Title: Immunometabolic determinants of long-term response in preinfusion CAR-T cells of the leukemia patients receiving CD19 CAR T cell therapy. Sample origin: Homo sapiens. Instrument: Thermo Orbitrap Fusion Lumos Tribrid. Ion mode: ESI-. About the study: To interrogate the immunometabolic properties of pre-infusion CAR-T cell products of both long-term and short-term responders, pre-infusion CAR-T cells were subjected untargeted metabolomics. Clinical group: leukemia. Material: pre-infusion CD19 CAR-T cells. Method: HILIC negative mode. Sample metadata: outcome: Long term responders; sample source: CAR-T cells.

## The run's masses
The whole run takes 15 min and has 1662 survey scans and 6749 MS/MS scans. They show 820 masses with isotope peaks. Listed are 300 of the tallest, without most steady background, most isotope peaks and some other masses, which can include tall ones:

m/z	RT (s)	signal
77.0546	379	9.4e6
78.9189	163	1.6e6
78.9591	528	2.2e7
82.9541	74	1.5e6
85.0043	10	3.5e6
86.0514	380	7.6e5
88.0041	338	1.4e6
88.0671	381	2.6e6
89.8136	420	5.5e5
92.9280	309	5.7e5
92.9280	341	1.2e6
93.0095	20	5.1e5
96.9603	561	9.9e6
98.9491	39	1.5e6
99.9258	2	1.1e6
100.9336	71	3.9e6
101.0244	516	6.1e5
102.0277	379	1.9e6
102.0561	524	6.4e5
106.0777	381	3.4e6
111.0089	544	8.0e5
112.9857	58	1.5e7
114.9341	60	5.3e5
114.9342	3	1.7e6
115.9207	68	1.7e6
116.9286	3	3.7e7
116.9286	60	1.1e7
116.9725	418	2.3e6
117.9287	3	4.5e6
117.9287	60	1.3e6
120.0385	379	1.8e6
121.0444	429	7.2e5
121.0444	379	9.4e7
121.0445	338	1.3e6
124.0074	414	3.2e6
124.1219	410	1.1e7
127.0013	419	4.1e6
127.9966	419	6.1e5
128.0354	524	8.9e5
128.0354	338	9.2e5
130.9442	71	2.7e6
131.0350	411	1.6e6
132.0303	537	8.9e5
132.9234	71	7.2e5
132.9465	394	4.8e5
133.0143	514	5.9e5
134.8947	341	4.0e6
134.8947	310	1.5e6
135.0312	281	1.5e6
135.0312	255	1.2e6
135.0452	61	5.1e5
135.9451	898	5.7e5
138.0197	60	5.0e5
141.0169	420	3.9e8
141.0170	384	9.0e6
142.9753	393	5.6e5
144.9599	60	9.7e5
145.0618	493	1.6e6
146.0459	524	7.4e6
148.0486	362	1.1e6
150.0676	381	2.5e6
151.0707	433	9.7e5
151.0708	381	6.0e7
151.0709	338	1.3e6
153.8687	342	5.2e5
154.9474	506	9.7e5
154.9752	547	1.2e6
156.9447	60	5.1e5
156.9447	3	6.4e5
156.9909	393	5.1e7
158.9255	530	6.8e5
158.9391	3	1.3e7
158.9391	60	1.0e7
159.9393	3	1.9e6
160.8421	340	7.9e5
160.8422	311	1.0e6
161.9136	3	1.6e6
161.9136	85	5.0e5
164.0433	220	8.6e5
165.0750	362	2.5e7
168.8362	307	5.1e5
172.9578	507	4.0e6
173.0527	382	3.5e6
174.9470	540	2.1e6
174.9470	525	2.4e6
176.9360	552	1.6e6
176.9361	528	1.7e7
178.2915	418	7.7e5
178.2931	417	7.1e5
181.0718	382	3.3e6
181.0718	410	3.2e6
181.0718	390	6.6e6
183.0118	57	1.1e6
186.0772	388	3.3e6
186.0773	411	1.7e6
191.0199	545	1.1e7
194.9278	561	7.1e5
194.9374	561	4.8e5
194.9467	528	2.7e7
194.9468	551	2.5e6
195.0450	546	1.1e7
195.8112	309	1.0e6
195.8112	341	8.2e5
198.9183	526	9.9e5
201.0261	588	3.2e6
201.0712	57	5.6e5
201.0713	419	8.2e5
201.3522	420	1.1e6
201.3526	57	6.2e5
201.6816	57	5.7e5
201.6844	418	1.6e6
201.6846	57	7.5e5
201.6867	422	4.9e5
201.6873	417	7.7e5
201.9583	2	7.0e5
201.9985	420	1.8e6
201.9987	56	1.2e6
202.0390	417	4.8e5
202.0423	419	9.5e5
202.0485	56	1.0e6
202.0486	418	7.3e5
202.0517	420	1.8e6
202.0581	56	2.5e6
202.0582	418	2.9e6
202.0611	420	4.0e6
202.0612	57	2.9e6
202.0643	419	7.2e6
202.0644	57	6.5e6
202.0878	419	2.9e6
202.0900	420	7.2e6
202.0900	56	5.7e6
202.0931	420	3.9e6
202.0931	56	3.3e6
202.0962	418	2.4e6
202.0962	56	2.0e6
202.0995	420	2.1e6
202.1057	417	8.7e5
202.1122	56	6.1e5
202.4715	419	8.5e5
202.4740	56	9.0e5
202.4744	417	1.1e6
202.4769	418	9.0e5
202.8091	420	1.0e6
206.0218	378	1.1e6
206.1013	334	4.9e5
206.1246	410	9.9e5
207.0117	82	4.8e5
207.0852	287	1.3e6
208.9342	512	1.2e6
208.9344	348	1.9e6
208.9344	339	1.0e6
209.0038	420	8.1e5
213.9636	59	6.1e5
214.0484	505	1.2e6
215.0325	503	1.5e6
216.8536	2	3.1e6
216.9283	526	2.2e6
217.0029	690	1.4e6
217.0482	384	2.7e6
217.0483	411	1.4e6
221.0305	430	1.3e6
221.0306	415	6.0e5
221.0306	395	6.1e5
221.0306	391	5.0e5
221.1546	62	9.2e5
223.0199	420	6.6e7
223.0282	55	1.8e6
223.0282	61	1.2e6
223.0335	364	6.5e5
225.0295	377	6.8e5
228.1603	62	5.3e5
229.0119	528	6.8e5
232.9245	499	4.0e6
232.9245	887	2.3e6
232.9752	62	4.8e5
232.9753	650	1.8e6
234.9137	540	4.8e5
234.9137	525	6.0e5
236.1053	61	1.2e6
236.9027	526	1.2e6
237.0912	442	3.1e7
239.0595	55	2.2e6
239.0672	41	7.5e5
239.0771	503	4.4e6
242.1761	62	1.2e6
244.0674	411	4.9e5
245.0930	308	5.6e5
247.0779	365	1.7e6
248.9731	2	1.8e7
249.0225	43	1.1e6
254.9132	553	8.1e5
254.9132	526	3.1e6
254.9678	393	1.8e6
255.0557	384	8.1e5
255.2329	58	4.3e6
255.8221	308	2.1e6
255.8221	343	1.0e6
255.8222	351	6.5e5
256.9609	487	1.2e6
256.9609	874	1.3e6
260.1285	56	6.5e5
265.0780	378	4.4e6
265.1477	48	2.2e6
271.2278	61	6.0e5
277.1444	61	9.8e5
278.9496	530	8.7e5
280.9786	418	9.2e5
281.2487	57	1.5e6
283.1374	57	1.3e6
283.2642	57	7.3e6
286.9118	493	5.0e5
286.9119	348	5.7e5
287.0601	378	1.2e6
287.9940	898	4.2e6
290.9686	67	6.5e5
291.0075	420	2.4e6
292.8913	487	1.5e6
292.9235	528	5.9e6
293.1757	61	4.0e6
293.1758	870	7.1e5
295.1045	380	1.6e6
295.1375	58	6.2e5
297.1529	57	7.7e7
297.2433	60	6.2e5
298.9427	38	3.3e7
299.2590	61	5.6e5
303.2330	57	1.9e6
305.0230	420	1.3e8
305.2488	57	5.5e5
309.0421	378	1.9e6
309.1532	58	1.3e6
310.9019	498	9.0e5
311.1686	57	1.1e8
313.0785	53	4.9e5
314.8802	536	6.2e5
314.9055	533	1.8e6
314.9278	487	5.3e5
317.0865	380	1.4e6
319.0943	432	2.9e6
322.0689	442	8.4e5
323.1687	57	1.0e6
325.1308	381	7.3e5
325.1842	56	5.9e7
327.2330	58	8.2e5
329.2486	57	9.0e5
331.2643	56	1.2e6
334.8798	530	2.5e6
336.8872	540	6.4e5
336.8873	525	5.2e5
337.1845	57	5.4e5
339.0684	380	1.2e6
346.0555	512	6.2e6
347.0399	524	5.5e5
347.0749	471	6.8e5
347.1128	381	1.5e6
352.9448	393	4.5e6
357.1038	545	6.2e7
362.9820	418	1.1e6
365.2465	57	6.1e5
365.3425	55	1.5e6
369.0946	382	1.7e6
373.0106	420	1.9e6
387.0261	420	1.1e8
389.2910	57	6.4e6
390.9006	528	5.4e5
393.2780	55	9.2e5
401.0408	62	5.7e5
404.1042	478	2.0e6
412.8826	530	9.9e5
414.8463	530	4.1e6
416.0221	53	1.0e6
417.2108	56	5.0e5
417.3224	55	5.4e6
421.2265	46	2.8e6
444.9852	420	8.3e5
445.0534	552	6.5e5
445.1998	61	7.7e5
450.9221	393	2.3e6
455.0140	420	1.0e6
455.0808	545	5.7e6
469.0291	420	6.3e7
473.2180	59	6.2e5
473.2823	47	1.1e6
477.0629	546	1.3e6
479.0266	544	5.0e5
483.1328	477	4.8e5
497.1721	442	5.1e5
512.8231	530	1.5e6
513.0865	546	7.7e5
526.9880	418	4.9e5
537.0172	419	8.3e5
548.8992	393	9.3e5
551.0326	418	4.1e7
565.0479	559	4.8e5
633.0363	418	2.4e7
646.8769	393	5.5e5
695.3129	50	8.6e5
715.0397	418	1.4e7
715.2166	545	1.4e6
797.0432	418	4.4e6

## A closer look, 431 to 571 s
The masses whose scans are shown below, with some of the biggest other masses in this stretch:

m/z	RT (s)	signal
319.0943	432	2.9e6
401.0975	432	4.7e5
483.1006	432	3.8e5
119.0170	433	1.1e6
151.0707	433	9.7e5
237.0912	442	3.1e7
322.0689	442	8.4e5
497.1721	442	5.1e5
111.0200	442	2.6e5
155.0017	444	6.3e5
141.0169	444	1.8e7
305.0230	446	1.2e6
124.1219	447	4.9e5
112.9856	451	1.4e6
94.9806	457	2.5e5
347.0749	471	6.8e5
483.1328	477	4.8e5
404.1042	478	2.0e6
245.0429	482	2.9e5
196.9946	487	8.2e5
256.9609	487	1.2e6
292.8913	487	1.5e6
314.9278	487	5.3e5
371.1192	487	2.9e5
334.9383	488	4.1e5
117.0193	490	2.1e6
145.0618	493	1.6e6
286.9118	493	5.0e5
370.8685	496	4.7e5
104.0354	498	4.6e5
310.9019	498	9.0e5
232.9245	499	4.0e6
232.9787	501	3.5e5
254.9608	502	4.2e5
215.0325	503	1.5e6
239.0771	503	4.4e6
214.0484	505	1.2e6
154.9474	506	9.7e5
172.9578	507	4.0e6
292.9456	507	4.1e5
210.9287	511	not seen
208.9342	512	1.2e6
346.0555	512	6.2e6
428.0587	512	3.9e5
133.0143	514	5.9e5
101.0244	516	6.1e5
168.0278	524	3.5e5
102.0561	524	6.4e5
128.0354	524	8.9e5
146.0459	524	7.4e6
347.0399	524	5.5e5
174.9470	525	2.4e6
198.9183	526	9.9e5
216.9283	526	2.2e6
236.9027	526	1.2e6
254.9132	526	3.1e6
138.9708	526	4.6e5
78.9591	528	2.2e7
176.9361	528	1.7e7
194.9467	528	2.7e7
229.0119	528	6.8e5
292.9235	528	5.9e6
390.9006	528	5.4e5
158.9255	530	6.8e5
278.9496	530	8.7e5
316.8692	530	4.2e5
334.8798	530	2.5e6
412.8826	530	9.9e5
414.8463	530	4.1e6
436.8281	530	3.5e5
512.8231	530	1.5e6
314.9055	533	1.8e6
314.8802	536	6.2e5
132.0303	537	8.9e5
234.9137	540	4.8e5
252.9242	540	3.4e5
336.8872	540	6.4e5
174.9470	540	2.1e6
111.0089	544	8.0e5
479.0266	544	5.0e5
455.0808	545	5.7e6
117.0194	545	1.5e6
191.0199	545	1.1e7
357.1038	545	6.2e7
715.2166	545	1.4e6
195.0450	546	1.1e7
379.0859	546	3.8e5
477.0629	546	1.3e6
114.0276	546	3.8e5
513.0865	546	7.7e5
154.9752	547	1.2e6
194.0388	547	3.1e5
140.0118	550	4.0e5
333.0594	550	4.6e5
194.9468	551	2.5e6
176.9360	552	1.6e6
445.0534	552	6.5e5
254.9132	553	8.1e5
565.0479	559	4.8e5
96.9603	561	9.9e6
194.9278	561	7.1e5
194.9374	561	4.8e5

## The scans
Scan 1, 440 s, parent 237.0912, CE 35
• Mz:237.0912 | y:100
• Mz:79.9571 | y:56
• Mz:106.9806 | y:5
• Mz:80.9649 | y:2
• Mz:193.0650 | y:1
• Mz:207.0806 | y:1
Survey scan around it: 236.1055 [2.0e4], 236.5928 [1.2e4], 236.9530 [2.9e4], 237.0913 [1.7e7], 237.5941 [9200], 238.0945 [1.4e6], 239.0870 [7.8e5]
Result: 4-(2-Hydroxyethyl)-1-piperazineethanesulfonic acid, C8H18N2O4S, [M-H]-, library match (level 2). SMILES O=S(=O)(O)CCN1CCN(CCO)CC1.
Peak formulas, by exact mass:
  80.9649 HO3S- loss of C8H16N2O
  106.9806 C2H3O3S- loss of C6H14N2O
  193.0650 C6H13N2O3S- loss of C2H4O
  207.0806 C7H15N2O3S- loss of CH2O
  237.0912 C8H17N2O4S- (precursor)

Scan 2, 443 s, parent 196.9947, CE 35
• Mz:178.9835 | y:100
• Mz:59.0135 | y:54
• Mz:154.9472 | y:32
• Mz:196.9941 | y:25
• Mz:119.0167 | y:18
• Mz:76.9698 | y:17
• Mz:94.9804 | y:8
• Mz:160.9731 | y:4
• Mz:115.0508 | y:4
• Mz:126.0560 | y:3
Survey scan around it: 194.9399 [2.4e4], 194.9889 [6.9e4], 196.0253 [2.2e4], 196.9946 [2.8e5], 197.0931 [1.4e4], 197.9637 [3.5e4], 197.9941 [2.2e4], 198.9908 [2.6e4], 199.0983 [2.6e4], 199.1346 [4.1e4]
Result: Mass differences fit H2O to 178.9835, C3H6 to 154.9472. Formula candidates: C5H9O4S2-, score 0.87. Top candidate: [M-H]- of C5H10O4S2. If C5H9O4S2-: assigned product ions: 178.9835 C5H7O3S2-, 154.9472 C2H3O4S2-, 119.0167 C4H7O2S-, 94.9804 CH3O3S-, 76.9698 CHO2S-, 59.0135 C2H3O2-.

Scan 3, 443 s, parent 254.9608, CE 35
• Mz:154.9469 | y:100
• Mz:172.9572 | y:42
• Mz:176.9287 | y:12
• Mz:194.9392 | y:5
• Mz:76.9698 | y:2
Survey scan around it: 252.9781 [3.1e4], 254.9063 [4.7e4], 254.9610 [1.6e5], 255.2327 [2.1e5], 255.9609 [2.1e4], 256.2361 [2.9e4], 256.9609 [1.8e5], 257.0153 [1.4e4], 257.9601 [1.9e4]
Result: Likely inorganic or metal-containing ion. The spectrum may be mixed.

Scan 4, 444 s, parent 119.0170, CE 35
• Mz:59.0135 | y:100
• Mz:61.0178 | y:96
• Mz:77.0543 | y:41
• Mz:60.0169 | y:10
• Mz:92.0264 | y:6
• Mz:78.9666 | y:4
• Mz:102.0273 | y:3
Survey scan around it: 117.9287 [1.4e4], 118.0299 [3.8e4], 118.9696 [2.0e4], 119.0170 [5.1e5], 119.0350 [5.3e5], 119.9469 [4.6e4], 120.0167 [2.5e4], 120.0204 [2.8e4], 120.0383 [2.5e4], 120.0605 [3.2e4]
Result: The ion is C4H7O2S-. This scan alone may not settle the call. Some main peaks are unassigned, so the spectrum may be mixed. The spectrum may be mixed.

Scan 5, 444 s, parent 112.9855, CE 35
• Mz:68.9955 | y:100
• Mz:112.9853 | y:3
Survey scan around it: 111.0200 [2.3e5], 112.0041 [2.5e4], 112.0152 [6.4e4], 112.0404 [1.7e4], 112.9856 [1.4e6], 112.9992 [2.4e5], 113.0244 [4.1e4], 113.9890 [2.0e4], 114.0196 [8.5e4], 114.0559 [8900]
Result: [M-H]- of C2HF3O2, probably Trifluoroacetic acid, O=C(O)C(F)(F)F. Class: Carboxylic acids and derivatives. This scan alone may not settle the call.
Peak formulas, by exact mass:
  68.9955 CF3- loss of CO2
  112.9853 C2F3O2- (precursor)
Candidates for C2HF3O2 [M-H]-, with the chance of each:
  Trifluoroacetic acid, O=C(O)C(F)(F)F 77%
  other 23%

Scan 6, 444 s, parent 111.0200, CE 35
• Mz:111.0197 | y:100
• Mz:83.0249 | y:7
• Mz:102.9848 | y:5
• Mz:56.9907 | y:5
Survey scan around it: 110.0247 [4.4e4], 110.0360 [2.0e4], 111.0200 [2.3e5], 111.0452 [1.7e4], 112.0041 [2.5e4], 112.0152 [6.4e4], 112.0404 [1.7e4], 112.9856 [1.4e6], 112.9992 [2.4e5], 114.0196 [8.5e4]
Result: The ion is C4H3N2O2-.

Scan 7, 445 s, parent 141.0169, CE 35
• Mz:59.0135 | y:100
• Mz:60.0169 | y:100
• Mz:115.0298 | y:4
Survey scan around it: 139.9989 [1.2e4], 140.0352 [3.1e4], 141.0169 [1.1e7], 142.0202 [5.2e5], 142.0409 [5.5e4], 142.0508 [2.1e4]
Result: Likely formula C4H8O4 ([M+Na-2H]-, ion C4H6NaO4-). This ion alone may not settle the call.
Peak formulas, by exact mass:
  59.0135 C2H3O2- loss of C2H3NaO2

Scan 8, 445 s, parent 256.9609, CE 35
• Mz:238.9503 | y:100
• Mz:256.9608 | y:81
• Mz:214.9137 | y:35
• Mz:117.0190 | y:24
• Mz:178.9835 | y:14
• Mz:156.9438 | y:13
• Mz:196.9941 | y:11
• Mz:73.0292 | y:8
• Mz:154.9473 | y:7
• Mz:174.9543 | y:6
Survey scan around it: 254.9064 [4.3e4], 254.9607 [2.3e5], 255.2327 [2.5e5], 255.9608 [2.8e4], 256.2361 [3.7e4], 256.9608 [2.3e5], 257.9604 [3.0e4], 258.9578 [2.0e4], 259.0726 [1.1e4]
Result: Likely inorganic or metal-containing ion.

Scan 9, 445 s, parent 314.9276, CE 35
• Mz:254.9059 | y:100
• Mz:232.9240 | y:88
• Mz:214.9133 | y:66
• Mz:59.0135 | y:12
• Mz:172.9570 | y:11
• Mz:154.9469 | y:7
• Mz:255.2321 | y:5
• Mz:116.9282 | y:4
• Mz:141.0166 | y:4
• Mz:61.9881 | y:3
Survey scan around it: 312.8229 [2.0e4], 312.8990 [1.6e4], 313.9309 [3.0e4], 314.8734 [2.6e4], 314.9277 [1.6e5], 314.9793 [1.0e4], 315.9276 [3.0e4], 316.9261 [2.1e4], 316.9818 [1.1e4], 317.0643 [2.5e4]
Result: Likely inorganic or metal-containing ion.

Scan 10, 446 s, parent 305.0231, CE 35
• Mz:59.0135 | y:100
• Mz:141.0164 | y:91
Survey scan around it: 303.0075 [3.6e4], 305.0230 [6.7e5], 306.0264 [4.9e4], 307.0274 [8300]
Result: Likely salt cluster ion: C8H12O8Na3-.

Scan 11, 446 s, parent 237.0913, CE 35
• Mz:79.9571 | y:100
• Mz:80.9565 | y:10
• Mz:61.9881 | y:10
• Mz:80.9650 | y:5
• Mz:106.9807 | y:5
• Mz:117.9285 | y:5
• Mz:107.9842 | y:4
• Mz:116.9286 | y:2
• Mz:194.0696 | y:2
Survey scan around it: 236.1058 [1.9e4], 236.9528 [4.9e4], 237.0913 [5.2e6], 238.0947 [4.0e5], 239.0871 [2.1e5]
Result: [M-H]- of C8H18N2O4S, probably 4-(2-Hydroxyethyl)-1-piperazineethanesulfonic acid, O=S(=O)(O)CCN1CCN(CCO)CC1. Class: Diazinanes.
Peak formulas, by exact mass:
  80.9650 HO3S- loss of C8H16N2O
  106.9807 C2H3O3S- loss of C6H14N2O
Candidates for C8H18N2O4S [M-H]-, with the chance of each:
  4-(2-Hydroxyethyl)-1-piperazineethanesulfonic acid, O=S(=O)(O)CCN1CCN(CCO)CC1 83%
  other 17%

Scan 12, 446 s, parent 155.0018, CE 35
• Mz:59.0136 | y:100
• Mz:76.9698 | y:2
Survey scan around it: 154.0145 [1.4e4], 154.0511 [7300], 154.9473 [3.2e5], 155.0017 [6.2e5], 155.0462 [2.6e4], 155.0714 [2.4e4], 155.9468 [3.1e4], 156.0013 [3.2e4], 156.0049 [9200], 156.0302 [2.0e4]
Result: Best ion formula, uncertain: C3H7O5S-. This spectrum alone may not be enough to confirm it.
Peak formulas, by exact mass:
  59.0136 C2H3O2- loss of CH4O3S
Candidates for C3H8O5S [M-H]-, with the chance of each:
  LLQ, O=S(=O)(O)CC(O)CO 45%
  2,2-dihydroxypropane-1-sulfonic acid, CC(O)(O)CS(=O)(=O)O 3%
  other 52%

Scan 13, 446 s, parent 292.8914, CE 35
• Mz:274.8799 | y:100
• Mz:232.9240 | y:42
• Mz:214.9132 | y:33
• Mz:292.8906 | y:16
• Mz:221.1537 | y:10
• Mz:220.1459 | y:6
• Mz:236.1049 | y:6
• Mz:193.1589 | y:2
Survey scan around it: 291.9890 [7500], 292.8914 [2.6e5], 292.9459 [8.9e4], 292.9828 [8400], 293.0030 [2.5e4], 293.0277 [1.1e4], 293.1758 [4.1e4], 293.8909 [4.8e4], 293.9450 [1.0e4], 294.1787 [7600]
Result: Likely inorganic or metal-containing ion.

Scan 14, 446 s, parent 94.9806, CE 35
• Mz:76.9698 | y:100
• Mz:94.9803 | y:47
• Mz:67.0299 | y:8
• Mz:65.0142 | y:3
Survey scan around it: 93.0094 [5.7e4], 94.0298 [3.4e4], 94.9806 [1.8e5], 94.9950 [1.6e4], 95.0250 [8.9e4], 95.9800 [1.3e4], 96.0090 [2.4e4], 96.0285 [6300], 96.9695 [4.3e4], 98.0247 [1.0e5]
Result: Likely inorganic or metal-containing ion.

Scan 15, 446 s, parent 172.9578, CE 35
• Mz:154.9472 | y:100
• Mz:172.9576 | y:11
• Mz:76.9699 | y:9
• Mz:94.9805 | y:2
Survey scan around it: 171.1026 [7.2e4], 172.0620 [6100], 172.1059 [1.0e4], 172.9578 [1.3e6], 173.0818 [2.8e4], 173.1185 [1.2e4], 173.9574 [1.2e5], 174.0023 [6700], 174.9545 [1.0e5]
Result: Likely inorganic or metal-containing ion.

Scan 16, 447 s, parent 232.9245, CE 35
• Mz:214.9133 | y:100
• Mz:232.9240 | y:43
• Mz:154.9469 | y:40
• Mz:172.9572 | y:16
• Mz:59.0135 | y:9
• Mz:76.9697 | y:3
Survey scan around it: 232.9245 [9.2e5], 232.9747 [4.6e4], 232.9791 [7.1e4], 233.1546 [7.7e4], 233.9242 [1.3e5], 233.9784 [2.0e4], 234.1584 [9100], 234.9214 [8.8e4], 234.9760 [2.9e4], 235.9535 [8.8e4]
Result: Likely inorganic or metal-containing ion.

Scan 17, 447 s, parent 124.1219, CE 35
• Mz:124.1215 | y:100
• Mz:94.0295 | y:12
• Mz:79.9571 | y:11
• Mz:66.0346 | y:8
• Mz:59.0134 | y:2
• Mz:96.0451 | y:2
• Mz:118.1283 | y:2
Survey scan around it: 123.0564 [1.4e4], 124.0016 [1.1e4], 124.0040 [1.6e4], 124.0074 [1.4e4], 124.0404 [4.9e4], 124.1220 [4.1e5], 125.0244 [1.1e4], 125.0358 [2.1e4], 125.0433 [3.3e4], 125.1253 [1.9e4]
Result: No confident match or formula.

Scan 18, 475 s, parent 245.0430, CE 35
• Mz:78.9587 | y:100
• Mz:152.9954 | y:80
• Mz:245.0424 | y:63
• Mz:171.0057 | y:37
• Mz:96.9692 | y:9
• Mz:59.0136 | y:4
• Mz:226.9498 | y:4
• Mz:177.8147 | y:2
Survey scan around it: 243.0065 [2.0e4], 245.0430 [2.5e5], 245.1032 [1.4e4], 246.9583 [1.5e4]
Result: The ion is C6H14O8P-.
Peak formulas, by exact mass:
  59.0136 C2H3O2- loss of C4H11O6P
  78.9587 O3P- loss of C6H14O5
  96.9692 H2O4P- loss of C6H12O4
  152.9954 C3H6O5P- loss of C3H8O3
  171.0057 C3H8O6P- loss of C3H6O2
  245.0424 C6H14O8P- (precursor)

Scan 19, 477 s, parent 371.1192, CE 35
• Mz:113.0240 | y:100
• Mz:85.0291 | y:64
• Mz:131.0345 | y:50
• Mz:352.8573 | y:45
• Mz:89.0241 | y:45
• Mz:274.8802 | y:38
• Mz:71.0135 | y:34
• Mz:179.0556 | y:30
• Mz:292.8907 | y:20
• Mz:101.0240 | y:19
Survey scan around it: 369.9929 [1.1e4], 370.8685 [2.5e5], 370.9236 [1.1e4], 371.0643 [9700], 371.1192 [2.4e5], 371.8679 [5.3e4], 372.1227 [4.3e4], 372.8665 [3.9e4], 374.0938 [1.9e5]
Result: The ion is C13H23O12-.
Peak formulas, by exact mass:
  71.0135 C3H3O2-
  85.0291 C4H5O2-
  89.0241 C3H5O3-
  101.0240 C4H5O3-
  113.0240 C5H5O3-
  131.0345 C5H7O4-
  179.0556 C6H11O6- loss of C7H12O6

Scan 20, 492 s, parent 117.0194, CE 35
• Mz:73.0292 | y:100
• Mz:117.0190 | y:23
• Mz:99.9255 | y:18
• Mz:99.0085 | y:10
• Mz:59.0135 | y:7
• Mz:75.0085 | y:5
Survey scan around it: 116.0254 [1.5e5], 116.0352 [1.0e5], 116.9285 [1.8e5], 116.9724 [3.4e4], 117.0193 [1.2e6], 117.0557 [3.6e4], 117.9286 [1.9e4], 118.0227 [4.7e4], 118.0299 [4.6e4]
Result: Likely formula C4H6O4 ([M-H]-, ion C4H5O4-).
Peak formulas, by exact mass:
  59.0135 C2H3O2- loss of C2H2O2
  73.0292 C3H5O2- loss of CO2
  75.0085 C2H3O3- loss of C2H2O
  99.0085 C4H3O3- loss of H2O
  117.0190 C4H5O4- (precursor)
Candidates for C4H6O4 [M-H]-, with the chance of each:
  Succinic acid, O=C(O)CCC(=O)O 37%
  other 63%

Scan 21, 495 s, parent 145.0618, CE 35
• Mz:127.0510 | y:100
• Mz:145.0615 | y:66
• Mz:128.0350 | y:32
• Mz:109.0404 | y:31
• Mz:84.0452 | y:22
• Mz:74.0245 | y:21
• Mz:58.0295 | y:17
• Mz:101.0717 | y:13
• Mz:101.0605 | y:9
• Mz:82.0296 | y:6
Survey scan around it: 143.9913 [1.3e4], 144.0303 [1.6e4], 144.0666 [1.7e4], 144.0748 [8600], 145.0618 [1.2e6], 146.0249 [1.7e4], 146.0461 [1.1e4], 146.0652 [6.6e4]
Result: Neutral formula C5H10N2O3 ([M-H]-); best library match Glutamine, SMILES C(=O)(O)C(N)CCC(=N)O. The spectrum does not separate it from Ala-gly (CC(N)C(=O)NCC(=O)O).
Peak formulas, by exact mass:
  58.0295 C2H4NO- loss of C3H5NO2
  74.0245 C2H4NO2- loss of C3H5NO
  82.0296 C4H4NO- loss of CH5NO2
  84.0452 C4H6NO- loss of CH3NO2
  101.0717 C4H9N2O- loss of CO2
  109.0404 C5H5N2O- loss of 2 H2O
  127.0510 C5H7N2O2- loss of H2O
  128.0350 C5H6NO3- loss of NH3
  145.0615 C5H9N2O3- (precursor)

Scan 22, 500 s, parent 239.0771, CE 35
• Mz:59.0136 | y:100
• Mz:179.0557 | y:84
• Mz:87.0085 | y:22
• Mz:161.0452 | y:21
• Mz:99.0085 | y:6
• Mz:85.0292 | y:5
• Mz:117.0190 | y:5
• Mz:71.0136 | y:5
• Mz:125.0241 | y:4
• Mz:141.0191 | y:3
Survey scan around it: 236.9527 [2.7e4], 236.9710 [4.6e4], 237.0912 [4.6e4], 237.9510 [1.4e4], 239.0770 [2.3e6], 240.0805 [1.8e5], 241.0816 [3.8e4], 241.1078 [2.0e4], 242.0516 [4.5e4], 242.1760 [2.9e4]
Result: The ion is C8H15O8-.
Peak formulas, by exact mass:
  59.0136 C2H3O2- loss of C6H12O6
  71.0136 C3H3O2- loss of C5H12O6
  85.0292 C4H5O2- loss of C4H10O6
  87.0085 C3H3O3- loss of C5H12O5
  99.0085 C4H3O3-
  117.0190 C4H5O4- loss of C4H10O4
  125.0241 C6H5O3-
  161.0452 C6H9O5- loss of C2H6O3
  179.0557 C6H11O6- loss of C2H4O2

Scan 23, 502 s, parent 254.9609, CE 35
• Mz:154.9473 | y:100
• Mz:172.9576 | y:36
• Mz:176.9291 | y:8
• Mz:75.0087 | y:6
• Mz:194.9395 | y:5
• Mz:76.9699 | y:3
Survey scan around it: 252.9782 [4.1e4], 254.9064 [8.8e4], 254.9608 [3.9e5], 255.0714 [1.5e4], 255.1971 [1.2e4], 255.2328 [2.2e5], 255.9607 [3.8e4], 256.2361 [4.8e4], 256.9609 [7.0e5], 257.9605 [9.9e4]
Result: Likely inorganic or metal-containing ion.

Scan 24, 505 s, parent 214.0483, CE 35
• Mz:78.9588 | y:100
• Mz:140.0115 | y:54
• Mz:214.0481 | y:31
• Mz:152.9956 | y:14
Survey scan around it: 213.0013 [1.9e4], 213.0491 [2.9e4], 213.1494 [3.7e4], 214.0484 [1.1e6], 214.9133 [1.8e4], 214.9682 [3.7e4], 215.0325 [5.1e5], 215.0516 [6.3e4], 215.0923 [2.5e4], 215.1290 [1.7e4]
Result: The ion is C5H13NO6P-. Class: Glycerophospholipids.
Peak formulas, by exact mass:
  78.9588 O3P- loss of C5H13NO3
  140.0115 C2H7NO4P- loss of C3H6O2
  152.9956 C3H6O5P- loss of C2H7NO
  214.0481 C5H13NO6P- (precursor)

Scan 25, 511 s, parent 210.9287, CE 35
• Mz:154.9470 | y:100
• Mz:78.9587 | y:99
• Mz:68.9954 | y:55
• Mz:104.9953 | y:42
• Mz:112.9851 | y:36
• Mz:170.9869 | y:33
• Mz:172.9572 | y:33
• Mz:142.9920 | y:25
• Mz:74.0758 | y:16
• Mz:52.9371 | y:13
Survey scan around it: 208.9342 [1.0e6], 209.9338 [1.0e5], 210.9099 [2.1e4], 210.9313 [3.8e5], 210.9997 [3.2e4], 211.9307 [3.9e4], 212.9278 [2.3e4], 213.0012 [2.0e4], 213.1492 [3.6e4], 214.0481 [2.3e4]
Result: Likely inorganic or metal-containing ion.

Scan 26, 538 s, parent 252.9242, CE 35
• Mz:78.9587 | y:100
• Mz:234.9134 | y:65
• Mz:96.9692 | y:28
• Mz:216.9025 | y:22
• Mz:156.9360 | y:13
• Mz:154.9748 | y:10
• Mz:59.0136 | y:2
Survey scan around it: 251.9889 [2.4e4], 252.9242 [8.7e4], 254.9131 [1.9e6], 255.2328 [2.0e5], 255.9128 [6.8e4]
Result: Likely inorganic or metal-containing ion.

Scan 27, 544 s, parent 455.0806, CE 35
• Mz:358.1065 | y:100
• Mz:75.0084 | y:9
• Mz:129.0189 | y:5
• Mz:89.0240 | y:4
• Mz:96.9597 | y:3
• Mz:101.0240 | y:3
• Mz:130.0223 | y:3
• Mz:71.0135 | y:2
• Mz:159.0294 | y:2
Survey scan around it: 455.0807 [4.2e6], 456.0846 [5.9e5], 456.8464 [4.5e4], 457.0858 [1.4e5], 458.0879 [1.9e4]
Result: By mass alone: 129.0189 C5H5O4-, 75.0084 C2H3O3-.

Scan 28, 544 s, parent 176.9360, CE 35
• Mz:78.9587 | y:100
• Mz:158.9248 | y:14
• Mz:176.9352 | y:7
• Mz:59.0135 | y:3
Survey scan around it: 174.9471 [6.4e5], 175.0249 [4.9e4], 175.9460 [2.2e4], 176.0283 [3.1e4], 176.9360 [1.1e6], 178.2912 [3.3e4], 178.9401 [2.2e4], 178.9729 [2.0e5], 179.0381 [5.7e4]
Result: Mass differences fit H2O to 158.9248, H3PO4 to 78.9587.

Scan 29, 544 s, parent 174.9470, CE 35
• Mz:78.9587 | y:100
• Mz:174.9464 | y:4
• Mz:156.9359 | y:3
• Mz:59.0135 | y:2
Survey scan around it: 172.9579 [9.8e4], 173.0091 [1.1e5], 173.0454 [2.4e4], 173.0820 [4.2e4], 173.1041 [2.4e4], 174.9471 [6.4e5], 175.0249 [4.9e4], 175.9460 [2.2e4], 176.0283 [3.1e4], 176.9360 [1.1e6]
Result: Likely inorganic or metal-containing ion.

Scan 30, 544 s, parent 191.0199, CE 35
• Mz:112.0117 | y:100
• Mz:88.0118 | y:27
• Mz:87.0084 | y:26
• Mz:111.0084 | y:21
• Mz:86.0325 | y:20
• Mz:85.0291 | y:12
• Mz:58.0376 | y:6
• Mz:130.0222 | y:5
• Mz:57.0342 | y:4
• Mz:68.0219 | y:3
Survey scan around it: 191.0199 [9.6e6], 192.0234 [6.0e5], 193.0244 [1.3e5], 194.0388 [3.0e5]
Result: The ion is C6H7O7-. Some main peaks are unassigned, so the spectrum may be mixed.

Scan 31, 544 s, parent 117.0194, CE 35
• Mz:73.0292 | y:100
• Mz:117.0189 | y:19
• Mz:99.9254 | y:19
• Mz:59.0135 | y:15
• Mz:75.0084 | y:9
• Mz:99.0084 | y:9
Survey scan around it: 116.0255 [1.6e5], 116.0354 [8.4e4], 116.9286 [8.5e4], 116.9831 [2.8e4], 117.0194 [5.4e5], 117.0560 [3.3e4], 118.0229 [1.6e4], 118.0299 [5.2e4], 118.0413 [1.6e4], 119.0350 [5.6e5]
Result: Tentatively Succinic acid, O=C(O)CCC(=O)O (C4H6O4, [M-H]-).
Peak formulas, by exact mass:
  59.0135 C2H3O2- loss of C2H2O2
  73.0292 C3H5O2- loss of CO2
  75.0084 C2H3O3- loss of C2H2O
  99.0084 C4H3O3- loss of H2O
  117.0189 C4H5O4- (precursor)
Candidates for C4H6O4 [M-H]-, with the chance of each:
  Succinic acid, O=C(O)CCC(=O)O 63%
  other 37%

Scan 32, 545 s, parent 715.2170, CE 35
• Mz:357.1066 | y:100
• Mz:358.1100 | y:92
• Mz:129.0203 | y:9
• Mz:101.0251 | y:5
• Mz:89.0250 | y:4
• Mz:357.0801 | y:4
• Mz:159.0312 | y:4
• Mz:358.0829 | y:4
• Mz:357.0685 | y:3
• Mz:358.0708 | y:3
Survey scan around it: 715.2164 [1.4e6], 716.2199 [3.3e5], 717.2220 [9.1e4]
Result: The ion is C24H43O24-.

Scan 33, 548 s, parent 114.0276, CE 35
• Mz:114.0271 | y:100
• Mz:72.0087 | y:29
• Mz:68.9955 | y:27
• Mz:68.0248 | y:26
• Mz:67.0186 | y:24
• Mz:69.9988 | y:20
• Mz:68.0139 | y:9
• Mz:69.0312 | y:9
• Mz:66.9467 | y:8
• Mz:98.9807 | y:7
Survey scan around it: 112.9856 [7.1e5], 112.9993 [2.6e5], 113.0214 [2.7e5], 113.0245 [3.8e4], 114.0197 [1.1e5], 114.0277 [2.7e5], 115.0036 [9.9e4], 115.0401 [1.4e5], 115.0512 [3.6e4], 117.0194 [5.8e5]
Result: No confident match or formula.

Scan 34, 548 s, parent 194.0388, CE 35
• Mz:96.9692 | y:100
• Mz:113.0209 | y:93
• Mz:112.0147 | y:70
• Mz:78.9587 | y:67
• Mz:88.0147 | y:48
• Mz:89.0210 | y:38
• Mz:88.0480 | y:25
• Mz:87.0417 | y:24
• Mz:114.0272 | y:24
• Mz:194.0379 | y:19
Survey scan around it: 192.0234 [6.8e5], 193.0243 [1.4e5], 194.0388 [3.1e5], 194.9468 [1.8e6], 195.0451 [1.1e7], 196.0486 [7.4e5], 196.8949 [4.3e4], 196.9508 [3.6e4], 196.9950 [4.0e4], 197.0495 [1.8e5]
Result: Unassigned.

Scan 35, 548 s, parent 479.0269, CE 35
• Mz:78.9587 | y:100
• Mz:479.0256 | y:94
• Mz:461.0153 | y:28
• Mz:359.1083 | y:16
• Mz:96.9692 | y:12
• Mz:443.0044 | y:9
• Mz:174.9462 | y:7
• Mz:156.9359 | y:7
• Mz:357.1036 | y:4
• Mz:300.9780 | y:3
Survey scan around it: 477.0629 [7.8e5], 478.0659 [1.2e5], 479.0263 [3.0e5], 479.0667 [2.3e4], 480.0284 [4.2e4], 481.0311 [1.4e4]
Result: Mass differences fit H2O to 461.0153. Formula candidates: C15H17N2O12P2-, score 0.38; C13H20O15PS-, score 0.09.

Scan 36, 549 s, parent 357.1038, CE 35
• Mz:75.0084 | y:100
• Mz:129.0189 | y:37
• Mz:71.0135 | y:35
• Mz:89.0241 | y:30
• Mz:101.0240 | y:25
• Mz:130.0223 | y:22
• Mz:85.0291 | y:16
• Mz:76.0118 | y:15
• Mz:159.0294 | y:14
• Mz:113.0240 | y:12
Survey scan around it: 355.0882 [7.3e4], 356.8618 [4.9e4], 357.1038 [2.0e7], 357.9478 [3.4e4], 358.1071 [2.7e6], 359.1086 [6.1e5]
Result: [M-H]- of C12H22O12; probably Lactobionic acid, O=C(O)C(O)C(O)C(OC1OC(CO)C(O)C(O)C1O)C(O)CO or a near isomer.
Peak formulas, by exact mass:
  71.0135 C3H3O2-
  75.0084 C2H3O3-
  85.0291 C4H5O2-
  89.0241 C3H5O3-
  101.0240 C4H5O3-
  113.0240 C5H5O3-
  129.0189 C5H5O4-
  159.0294 C6H7O5- loss of C6H14O7
Candidates for C12H22O12 [M-H]-, with the chance of each:
  Lactobionic acid, O=C(O)C(O)C(O)C(OC1OC(CO)C(O)C(O)C1O)C(O)CO 31%
  melibionic acid, O=C(O)C(O)C(O)C(O)C(O)COC1OC(CO)C(O)C(O)C1O 8%
  O=C(O)C(O)C(O)C(OC1OC(O)C(CO)C(O)C1O)C(O)CO 4%
  O=C(OC1(CO)OC(CO)C(O)C1O)C(O)C(O)C(O)C(O)CO 4%
  O=C(O)C(O)C(O)C(O)C(CO)OC1OC(CO)C(O)C(O)C1O (in silico) 4%
  other 49%

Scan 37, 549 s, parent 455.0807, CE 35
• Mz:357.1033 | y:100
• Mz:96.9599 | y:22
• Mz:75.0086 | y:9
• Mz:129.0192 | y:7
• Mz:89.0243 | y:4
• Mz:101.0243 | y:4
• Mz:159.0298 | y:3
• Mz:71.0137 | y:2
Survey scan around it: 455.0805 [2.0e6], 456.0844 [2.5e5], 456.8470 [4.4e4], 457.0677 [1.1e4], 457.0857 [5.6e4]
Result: Best ion formula, uncertain: C12H24O16P-.
Peak formulas, by exact mass:
  75.0086 C2H3O3-
  129.0192 C5H5O4-
  357.1033 C12H21O12- loss of H3PO4

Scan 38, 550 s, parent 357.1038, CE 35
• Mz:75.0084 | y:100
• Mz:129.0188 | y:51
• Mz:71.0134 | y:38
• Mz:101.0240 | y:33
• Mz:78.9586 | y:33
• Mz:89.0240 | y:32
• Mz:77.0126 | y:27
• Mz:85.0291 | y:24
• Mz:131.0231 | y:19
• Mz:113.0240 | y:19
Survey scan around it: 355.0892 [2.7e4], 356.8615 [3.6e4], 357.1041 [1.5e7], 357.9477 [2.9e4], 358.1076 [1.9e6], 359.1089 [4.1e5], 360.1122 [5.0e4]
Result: [M-H]- of C12H22O12; probably Lactobionic acid, O=C(O)C(O)C(O)C(OC1OC(CO)C(O)C(O)C1O)C(O)CO or a near isomer.
Peak formulas, by exact mass:
  71.0134 C3H3O2-
  75.0084 C2H3O3-
  85.0291 C4H5O2-
  89.0240 C3H5O3-
  101.0240 C4H5O3-
  113.0240 C5H5O3-
  129.0188 C5H5O4-
Candidates for C12H22O12 [M-H]-, with the chance of each:
  Lactobionic acid, O=C(O)C(O)C(O)C(OC1OC(CO)C(O)C(O)C1O)C(O)CO 31%
  melibionic acid, O=C(O)C(O)C(O)C(O)C(O)COC1OC(CO)C(O)C(O)C1O 8%
  O=C(O)C(O)C(O)C(OC1OC(O)C(CO)C(O)C1O)C(O)CO 4%
  O=C(OC1(CO)OC(CO)C(O)C1O)C(O)C(O)C(O)C(O)CO 4%
  O=C(O)C(O)C(O)C(O)C(CO)OC1OC(CO)C(O)C(O)C1O (in silico) 4%
  other 49%

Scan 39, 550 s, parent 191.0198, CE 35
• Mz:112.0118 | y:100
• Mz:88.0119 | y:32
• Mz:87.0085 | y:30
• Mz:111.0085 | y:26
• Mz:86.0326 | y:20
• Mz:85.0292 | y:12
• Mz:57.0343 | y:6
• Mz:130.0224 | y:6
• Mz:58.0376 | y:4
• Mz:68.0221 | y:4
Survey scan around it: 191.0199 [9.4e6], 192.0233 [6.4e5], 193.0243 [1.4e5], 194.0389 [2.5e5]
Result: The ion is C6H7O7-. Some main peaks are unassigned, so the spectrum may be mixed.

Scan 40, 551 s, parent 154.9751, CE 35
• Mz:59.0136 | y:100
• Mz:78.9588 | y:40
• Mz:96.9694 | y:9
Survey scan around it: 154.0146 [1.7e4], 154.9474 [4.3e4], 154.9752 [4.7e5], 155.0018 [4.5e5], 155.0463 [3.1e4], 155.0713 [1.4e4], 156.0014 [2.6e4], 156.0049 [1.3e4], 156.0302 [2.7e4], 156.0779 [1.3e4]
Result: Tentatively 2-Phosphoglycolic Acid, O=C(O)COP(=O)(O)O (C2H5O6P, [M-H]-). The spectrum may be mixed.
Peak formulas, by exact mass:
  59.0136 C2H3O2- loss of HO4P
  78.9588 O3P- loss of C2H4O3
  96.9694 H2O4P- loss of C2H2O2
Candidates for C2H5O6P [M-H]-, with the chance of each:
  2-Phosphoglycolic Acid, O=C(O)COP(=O)(O)O 70%
  other 30%

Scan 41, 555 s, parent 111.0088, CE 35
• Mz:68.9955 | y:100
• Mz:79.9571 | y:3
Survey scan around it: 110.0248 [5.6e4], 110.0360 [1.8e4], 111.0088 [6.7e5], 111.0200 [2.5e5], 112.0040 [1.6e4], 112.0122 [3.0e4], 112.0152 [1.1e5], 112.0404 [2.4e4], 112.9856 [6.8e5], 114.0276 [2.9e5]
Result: Appears at about the same time as scan 30, which has this ion among its fragments, so it may be a piece broken off in the ion source. Without that clue: The ion is C5H3O3-. May be an in-source fragment. Some main peaks are unassigned, so the spectrum may be mixed.

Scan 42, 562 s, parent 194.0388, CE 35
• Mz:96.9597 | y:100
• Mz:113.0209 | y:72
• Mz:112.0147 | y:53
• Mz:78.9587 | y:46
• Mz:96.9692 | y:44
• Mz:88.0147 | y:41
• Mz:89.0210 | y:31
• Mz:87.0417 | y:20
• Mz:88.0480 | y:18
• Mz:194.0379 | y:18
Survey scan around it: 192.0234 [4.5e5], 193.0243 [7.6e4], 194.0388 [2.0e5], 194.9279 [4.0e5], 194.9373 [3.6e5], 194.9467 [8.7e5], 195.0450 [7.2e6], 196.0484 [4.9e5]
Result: Unassigned.

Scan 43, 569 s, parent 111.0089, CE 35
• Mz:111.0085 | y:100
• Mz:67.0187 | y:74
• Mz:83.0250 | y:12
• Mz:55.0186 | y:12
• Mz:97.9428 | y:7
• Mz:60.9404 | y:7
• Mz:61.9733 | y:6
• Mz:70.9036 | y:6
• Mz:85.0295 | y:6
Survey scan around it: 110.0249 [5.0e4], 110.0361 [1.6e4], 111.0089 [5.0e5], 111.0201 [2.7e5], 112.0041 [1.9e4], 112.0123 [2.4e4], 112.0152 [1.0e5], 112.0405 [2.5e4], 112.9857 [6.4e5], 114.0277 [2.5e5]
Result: This mass peaks at the same time as that of scan 30, whose fragments include this mass, so it may be a piece formed before the scan. Going by this scan only: Mass differences fit CO2 to 67.0187. By mass alone: 67.0187 C4H3O-, 55.0186 C3H3O-.

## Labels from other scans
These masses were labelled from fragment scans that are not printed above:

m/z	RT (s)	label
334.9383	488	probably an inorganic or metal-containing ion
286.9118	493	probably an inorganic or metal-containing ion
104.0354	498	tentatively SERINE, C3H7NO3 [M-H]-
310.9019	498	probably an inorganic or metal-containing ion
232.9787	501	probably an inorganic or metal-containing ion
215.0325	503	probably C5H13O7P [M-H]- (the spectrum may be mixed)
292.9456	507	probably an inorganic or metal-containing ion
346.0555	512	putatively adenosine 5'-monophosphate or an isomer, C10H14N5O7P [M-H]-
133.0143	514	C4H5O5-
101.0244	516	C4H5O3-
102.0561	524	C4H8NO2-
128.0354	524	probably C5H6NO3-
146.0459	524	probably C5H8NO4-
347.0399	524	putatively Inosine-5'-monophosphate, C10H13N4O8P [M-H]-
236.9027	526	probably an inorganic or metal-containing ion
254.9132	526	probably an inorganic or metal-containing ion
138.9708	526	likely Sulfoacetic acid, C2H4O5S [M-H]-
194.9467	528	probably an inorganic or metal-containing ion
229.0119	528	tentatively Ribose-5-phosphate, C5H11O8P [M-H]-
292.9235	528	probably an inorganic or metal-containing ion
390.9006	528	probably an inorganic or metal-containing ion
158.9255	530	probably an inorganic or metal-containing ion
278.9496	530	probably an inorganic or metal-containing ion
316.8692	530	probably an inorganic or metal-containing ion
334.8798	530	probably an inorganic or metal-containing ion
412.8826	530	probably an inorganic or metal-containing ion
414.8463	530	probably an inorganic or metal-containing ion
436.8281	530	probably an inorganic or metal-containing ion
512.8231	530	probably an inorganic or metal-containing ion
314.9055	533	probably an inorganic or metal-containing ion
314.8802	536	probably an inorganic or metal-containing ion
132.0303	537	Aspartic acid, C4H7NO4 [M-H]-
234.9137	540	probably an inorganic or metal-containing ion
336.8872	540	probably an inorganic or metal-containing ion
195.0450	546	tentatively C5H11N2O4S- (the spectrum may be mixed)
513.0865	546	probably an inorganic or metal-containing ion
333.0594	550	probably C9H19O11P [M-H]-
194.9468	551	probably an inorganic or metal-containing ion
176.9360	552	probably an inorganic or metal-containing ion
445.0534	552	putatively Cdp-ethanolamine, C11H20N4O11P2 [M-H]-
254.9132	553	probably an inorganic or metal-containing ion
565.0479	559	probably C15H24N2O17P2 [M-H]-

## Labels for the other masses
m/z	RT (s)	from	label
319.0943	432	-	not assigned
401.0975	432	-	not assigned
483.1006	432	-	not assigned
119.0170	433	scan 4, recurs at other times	probably C4H7O2S- (the spectrum may be mixed) (perhaps background, or a peak's tail)
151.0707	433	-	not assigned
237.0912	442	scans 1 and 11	putatively 4-(2-Hydroxyethyl)-1-piperazineethanesulfonic acid, C8H18N2O4S [M-H]-, usually a lab contaminant
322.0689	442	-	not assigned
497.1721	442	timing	probably [2M+Na-2H]- of the molecule that gives 237.0912 (C8H18N2O4S), usually a lab contaminant
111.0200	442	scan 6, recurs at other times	probably C4H3N2O2- (perhaps background, or a peak's tail)
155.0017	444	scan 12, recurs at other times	tentatively C3H7O5S- (perhaps background, or a peak's tail)
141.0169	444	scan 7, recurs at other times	probably C4H8O4 [M+Na-2H]- (perhaps background, or a peak's tail)
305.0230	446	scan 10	probably a salt cluster ion
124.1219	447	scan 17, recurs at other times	not assigned (perhaps background, or a peak's tail)
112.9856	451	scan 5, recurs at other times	likely Trifluoroacetic acid, C2HF3O2 [M-H]-, usually a lab contaminant (perhaps background, or a peak's tail)
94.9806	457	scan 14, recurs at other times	probably an inorganic or metal-containing ion (perhaps background, or a peak's tail)
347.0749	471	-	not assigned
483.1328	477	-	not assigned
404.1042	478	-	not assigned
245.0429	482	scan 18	C6H14O8P-
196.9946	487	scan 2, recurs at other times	not assigned (perhaps background, or a peak's tail)
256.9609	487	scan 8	probably an inorganic or metal-containing ion
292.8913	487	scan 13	probably an inorganic or metal-containing ion
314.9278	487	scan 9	probably an inorganic or metal-containing ion
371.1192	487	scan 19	C13H23O12-
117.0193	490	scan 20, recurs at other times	probably C4H6O4 [M-H]- (perhaps background, or a peak's tail)
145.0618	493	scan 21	putatively Glutamine or an isomer, C5H10N2O3 [M-H]-
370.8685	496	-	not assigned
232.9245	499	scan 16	probably an inorganic or metal-containing ion
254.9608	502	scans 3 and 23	probably an inorganic or metal-containing ion
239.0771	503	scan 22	C8H15O8-
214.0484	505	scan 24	C5H13NO6P-
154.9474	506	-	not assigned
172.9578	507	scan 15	probably an inorganic or metal-containing ion
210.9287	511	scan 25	probably an inorganic or metal-containing ion (not in the survey scan, so doubtful)
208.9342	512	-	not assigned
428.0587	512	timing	probably [M-H+CH3COONa]- of the molecule that gives 346.0555 (putatively adenosine 5'-monophosphate or an isomer)
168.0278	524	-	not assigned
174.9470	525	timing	probably [M+Cl]- of the molecule that gives 138.9708 (likely Sulfoacetic acid)
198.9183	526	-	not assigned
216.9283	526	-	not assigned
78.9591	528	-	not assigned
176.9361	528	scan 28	not assigned
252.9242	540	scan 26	probably an inorganic or metal-containing ion
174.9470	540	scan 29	probably an inorganic or metal-containing ion
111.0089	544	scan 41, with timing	C5H3O3-, probably an in-source fragment of the molecule that gives 191.0199 (C6H7O7-)
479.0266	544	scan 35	not assigned
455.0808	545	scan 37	tentatively C12H24O16P-
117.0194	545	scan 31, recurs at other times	tentatively Succinic acid, C4H6O4 [M-H]- (perhaps background, or a peak's tail)
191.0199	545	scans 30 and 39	probably C6H7O7- (the spectrum may be mixed)
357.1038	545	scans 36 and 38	likely Lactobionic acid or an isomer, C12H22O12 [M-H]-
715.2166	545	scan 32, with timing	probably [2M-H]- of the molecule that gives 357.1038 (likely Lactobionic acid or an isomer)
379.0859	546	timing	probably [M+Na-2H]- of the molecule that gives 357.1038 (likely Lactobionic acid or an isomer)
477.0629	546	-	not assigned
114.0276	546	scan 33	not assigned
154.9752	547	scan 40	tentatively 2-Phosphoglycolic Acid, C2H5O6P [M-H]- (the spectrum may be mixed)
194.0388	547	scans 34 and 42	not assigned
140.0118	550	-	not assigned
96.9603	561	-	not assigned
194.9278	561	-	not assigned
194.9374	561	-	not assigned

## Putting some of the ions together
- At 442 s, 2 masses probably come from one molecule, putatively 4-(2-Hydroxyethyl)-1-piperazineethanesulfonic acid (C8H18N2O4S), usually a lab contaminant: 237.0912 [M-H]- and 497.1721 [2M+Na-2H]-.
- At 512 s, 2 masses probably come from one molecule, putatively adenosine 5'-monophosphate or an isomer (C10H14N5O7P): 346.0555 [M-H]- and 428.0587 [M-H+CH3COONa]-.
- At 526 s, 2 masses probably come from one molecule, likely Sulfoacetic acid (C2H4O5S): 138.9708 [M-H]- and 174.9470 [M+Cl]-.
- At 545 s, 3 masses probably come from one molecule, likely Lactobionic acid or an isomer (C12H22O12): 357.1038 [M-H]-, 379.0859 [M+Na-2H]- and 715.2166 [2M-H]-.